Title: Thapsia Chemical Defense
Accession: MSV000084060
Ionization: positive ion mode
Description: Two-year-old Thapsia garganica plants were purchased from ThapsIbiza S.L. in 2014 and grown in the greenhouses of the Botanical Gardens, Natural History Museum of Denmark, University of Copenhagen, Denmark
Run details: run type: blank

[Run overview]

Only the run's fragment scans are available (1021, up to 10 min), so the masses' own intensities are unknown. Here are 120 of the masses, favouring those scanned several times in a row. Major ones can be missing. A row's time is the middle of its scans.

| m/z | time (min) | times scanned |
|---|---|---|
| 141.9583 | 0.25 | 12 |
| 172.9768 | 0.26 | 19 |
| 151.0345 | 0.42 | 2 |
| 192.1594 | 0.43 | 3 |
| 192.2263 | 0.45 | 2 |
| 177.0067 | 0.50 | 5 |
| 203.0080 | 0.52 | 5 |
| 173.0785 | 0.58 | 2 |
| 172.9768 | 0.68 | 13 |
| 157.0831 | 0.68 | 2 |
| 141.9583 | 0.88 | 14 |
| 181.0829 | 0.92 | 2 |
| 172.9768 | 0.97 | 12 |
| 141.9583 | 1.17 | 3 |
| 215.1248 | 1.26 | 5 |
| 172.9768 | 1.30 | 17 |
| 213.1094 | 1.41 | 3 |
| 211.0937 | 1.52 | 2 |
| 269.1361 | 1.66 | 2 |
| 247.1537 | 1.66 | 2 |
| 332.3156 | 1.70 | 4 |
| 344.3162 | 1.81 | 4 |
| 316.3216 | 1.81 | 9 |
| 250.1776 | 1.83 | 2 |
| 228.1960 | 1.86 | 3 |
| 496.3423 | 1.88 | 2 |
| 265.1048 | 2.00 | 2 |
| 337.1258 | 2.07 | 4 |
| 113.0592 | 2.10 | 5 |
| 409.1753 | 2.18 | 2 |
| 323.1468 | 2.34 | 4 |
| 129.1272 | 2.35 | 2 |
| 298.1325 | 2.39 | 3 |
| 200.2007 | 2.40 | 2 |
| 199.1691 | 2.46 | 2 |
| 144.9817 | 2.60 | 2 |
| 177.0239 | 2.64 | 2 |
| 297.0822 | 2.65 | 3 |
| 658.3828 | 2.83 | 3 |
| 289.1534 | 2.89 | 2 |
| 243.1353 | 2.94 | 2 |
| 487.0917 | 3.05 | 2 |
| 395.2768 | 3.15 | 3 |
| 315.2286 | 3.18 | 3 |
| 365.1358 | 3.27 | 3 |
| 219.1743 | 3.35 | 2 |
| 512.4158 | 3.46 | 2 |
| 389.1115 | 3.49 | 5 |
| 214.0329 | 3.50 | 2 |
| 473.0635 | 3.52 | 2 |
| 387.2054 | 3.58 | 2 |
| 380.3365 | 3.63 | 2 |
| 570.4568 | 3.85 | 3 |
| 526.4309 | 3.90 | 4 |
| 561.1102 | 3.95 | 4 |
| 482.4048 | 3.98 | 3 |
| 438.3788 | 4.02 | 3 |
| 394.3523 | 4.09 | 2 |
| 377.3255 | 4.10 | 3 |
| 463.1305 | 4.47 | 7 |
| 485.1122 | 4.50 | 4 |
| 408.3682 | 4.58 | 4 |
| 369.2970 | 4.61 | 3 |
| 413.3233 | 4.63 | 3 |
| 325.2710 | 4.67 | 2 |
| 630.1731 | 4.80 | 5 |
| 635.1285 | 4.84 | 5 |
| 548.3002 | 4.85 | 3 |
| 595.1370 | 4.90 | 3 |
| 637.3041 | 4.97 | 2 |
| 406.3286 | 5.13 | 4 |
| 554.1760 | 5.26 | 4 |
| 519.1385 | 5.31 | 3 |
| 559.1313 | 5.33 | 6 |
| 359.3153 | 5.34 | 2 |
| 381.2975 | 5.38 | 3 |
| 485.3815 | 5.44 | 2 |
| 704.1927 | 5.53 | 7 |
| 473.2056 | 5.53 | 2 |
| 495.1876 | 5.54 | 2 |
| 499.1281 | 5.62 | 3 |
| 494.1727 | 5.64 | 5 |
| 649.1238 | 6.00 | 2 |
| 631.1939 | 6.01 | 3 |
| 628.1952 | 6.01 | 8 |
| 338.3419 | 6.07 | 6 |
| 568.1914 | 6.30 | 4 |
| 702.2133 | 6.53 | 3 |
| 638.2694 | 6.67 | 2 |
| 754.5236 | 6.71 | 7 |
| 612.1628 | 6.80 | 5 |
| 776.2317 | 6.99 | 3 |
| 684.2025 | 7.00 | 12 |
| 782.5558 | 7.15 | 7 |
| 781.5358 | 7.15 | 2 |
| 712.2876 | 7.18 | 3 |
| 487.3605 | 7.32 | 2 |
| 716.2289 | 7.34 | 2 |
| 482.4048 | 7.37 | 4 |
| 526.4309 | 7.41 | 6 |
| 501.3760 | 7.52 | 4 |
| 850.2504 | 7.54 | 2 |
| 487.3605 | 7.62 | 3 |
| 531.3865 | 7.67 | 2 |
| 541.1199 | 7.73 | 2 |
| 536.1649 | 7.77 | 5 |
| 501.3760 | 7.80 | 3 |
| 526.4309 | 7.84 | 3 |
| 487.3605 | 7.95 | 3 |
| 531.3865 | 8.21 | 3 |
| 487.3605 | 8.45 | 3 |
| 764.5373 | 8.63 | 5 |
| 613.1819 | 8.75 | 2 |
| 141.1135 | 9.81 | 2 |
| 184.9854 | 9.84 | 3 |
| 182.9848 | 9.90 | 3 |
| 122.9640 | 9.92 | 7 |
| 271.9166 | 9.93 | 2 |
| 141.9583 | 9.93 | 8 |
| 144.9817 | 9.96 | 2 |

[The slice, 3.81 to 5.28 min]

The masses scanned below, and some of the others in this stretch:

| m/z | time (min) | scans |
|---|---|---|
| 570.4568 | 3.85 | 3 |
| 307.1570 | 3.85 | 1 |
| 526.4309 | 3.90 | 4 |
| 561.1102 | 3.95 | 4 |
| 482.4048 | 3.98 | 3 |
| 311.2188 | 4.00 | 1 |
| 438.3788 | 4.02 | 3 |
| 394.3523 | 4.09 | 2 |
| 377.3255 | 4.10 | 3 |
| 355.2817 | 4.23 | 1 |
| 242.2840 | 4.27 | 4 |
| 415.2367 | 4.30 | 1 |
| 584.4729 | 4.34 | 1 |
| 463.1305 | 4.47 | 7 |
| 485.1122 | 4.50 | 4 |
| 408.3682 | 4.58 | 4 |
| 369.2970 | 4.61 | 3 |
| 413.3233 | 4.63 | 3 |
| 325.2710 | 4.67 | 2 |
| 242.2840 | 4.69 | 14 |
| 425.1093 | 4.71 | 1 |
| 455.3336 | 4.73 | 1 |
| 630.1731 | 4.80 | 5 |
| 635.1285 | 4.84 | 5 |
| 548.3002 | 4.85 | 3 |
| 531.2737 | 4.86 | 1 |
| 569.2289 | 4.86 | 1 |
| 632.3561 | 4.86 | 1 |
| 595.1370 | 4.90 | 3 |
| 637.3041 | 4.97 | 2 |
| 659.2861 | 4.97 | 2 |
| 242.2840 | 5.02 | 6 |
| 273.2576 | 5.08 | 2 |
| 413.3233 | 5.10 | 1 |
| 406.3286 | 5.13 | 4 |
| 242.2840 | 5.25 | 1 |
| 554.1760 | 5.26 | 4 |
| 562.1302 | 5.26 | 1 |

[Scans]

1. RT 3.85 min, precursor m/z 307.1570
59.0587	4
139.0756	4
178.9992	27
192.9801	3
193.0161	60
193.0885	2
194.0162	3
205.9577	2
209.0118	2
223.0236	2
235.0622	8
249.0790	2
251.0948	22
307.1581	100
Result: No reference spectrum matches. Tentative formulas, best first: C14H27O5S+, score 0.66; C17H24ClN2O+, score 0.13. Top candidate: [M+H]+ of C14H26O5S. Losses from the precursor: C4H8 to 251.0948.

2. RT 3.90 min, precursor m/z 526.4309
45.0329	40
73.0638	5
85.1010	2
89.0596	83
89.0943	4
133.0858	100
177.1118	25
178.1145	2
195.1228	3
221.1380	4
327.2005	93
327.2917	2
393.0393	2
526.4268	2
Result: Likely formula C27H56O8 ([M+NH4]+, ion C27H60NO8+). Class: Organooxygen compounds.
Candidates for C27H56O8 [M+NH4]+, with the chance of each:
  0.19 CCCCCCCCCCCCCOCCOCCOCCOCCOCCOCCOCCO
  0.10 CCCCCCCCCCCC(C)OCCOCCOCCOCCOCCOCCOCCO (in silico)
  0.71 none of these

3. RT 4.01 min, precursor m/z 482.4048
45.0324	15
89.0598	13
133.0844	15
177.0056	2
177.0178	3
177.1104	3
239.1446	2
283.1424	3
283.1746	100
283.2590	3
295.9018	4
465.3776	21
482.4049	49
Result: Likely formula C25H52O7 ([M+NH4]+, ion C25H56NO7+). Class: Organooxygen compounds.
Candidates for C25H52O7 [M+NH4]+, with the chance of each:
  0.20 CCCCCCCCCCCCCOCCOCCOCCOCCOCCOCCO
  0.10 CCCCCCCCCCCC(C)OCCOCCOCCOCCOCCOCCO (in silico)
  0.70 none of these

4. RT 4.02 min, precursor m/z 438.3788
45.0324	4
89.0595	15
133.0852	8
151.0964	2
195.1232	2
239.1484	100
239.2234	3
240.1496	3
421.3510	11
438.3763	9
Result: Likely formula C23H48O6 ([M+NH4]+, ion C23H52NO6+). Class: Organooxygen compounds.
Candidates for C23H48O6 [M+NH4]+, with the chance of each:
  0.16 2-[2-[2-[2-(2-tridecoxyethoxy)ethoxy]ethoxy]ethoxy]ethanol, CCCCCCCCCCCCCOCCOCCOCCOCCOCCO
  0.12 CCCCCCCCCCCC(C)OCCOCCOCCOCCOCCO (in silico)
  0.72 none of these

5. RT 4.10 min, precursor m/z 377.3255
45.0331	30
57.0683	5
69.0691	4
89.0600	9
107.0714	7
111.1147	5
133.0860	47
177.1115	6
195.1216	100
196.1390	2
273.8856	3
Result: Tentatively 2-[2-[2-(2-tridecoxyethoxy)ethoxy]ethoxy]ethanol, CCCCCCCCCCCCCOCCOCCOCCOCCO or a related isomer (C21H44O5, [M+H]+). Class: Organooxygen compounds.

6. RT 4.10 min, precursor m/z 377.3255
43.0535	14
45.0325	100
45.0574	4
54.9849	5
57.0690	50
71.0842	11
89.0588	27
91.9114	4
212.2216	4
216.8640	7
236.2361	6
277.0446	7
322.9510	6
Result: Likely formula C21H44O5 ([M+H]+, ion C21H45O5+).
Candidates for C21H44O5 [M+H]+, with the chance of each:
  0.44 2-[2-[2-(2-tridecoxyethoxy)ethoxy]ethoxy]ethanol, CCCCCCCCCCCCCOCCOCCOCCOCCO
  0.56 none of these

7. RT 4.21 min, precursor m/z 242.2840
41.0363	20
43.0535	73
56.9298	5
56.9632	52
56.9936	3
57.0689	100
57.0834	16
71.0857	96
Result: The ion is C16H36N+. Class: Organonitrogen compounds.

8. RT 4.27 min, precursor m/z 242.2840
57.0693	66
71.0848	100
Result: The ion is C16H36N+. Class: Organonitrogen compounds.

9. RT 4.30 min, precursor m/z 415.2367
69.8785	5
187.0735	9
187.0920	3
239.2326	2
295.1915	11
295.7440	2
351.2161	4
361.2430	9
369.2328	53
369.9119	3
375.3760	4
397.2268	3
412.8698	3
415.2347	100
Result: Ion formula probably C27H31N2O2+.

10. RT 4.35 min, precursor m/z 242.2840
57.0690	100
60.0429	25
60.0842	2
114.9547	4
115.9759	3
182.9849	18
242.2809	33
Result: The ion is C16H36N+. Class: Organonitrogen compounds.

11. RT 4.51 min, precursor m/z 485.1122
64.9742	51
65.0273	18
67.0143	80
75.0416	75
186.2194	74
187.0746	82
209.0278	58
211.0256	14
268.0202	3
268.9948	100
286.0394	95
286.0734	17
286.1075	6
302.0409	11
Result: The ion is C23H21F3N2NaO3S+. This ion alone may not settle the call.

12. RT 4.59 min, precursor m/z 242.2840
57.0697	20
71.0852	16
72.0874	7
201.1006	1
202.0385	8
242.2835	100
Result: The ion is C16H36N+.

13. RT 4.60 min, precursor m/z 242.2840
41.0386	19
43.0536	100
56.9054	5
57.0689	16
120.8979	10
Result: The ion is C16H36N+. Class: Organonitrogen compounds.

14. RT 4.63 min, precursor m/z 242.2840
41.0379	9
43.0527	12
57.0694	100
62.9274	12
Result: The ion is C16H36N+. Class: Organonitrogen compounds.

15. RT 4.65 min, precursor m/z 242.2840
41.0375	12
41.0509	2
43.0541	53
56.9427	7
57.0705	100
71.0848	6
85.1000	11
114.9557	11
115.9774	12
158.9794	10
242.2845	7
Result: The ion is C16H36N+. Class: Organonitrogen compounds.

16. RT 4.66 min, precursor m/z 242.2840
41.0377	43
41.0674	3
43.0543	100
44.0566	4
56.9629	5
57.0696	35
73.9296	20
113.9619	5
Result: The ion is C16H36N+. Class: Organonitrogen compounds.

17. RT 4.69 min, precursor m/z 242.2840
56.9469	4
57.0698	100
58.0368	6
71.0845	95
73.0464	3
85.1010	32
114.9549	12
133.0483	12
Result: The ion is C16H36N+. Class: Organonitrogen compounds.

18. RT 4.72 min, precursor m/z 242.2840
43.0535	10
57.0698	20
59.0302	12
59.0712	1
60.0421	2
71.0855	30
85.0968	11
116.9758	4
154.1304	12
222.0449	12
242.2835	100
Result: The ion is C16H36N+.

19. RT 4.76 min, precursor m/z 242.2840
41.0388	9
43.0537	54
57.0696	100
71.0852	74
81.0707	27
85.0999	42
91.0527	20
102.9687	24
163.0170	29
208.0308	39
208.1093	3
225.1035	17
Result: The ion is C16H36N+. Class: Organonitrogen compounds.

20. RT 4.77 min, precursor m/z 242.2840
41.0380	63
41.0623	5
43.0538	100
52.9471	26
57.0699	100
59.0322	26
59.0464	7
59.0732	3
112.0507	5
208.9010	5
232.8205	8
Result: The ion is C16H36N+. Class: Organonitrogen compounds.

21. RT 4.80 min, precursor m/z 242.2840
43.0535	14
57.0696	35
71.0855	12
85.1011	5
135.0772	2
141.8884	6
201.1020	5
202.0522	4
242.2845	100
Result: The ion is C16H36N+. Class: Organonitrogen compounds.

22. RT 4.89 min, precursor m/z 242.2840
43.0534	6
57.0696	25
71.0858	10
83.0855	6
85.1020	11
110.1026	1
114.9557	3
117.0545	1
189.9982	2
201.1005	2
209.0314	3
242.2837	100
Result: The ion is C16H36N+. Class: Organonitrogen compounds.

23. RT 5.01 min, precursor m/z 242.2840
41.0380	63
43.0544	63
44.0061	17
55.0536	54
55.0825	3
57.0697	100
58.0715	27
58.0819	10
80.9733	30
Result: The ion is C16H36N+. Class: Organonitrogen compounds.

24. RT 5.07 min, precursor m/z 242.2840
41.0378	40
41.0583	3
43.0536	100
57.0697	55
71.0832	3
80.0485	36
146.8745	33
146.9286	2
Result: The ion is C16H36N+.

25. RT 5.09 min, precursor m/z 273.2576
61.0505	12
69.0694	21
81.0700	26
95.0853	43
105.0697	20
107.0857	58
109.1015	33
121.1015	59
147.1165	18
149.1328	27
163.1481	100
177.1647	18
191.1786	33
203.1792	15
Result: The ion is C20H33+.

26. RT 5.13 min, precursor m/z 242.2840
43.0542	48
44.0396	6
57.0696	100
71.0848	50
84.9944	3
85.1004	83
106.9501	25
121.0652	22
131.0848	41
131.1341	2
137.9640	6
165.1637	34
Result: The ion is C16H36N+. Class: Organonitrogen compounds.

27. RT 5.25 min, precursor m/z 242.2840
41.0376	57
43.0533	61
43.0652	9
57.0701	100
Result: The ion is C16H36N+. Class: Organonitrogen compounds.

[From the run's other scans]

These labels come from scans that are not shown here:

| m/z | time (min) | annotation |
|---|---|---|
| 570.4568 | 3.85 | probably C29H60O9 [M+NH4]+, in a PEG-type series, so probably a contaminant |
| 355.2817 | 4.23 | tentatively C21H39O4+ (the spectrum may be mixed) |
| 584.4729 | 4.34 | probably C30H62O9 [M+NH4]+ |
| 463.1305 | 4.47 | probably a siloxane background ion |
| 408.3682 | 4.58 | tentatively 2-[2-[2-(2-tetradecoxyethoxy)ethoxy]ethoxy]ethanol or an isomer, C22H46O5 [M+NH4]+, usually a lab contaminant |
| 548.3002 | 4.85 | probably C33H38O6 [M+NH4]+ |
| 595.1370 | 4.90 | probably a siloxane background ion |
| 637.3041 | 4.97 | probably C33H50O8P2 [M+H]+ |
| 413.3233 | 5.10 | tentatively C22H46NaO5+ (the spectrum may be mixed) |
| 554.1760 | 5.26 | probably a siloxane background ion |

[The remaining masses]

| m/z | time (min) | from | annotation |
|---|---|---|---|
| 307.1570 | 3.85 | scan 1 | unlabelled |
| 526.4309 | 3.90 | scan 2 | probably C27H56O8 [M+NH4]+, in a PEG-type series, so probably a contaminant |
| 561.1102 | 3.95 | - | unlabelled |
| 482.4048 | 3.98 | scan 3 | probably C25H52O7 [M+NH4]+, in a PEG-type series, so probably a contaminant |
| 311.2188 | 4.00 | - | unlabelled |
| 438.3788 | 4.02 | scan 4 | probably C23H48O6 [M+NH4]+, in a PEG-type series, so probably a contaminant |
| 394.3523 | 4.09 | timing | probably [M+NH4]+ of the molecule that gives 377.3255 (C21H44O5), usually a lab contaminant |
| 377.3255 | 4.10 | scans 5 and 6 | tentatively 2-[2-[2-(2-tridecoxyethoxy)ethoxy]ethoxy]ethanol or an isomer, C21H44O5 [M+H]+, usually a lab contaminant |
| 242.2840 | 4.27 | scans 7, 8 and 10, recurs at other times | C16H36N+ (perhaps background, or a peak's tail) |
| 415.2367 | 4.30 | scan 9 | tentatively C27H31N2O2+ |
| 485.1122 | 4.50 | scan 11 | probably C23H21F3N2NaO3S+ |
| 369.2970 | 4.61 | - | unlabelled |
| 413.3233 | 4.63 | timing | probably [M+Na]+ of the molecule that gives 408.3682 (C22H46O5), usually a lab contaminant |
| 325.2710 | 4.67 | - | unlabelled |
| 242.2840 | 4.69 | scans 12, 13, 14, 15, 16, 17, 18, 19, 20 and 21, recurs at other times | C16H36N+ (perhaps background, or a peak's tail) |
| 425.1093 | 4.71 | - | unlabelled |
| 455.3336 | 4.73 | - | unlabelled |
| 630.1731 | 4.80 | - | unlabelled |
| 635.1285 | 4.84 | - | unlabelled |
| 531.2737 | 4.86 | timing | probably [M+H]+ of the molecule that gives 548.3002 (C33H38O6) |
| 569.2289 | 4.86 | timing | probably [M+K]+ of the molecule that gives 548.3002 (C33H38O6) |
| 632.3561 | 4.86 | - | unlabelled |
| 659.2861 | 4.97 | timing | probably [M+Na]+ of the molecule that gives 637.3041 (C33H50O8P2) |
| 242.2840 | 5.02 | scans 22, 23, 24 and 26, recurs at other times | C16H36N+ (perhaps background, or a peak's tail) |
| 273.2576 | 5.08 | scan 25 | C20H33+ |
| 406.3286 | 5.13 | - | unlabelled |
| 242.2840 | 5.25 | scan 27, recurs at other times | C16H36N+ (perhaps background, or a peak's tail) |
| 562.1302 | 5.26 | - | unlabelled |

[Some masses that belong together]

- At 4.10 min, 2 masses probably come from one molecule, tentatively 2-[2-[2-(2-tridecoxyethoxy)ethoxy]ethoxy]ethanol or an isomer (C21H44O5), usually a lab contaminant: 377.3255 [M+H]+ and 394.3523 [M+NH4]+.
- At 4.58 min, 2 masses probably come from one molecule, tentatively 2-[2-[2-(2-tetradecoxyethoxy)ethoxy]ethoxy]ethanol or an isomer (C22H46O5), usually a lab contaminant: 408.3682 [M+NH4]+ and 413.3233 [M+Na]+.
- At 4.85 min, 3 masses probably come from one molecule, C33H38O6: 548.3002 [M+NH4]+, 531.2737 [M+H]+ and 569.2289 [M+K]+.
- At 4.97 min, 2 masses probably come from one molecule, C33H50O8P2: 637.3041 [M+H]+ and 659.2861 [M+Na]+.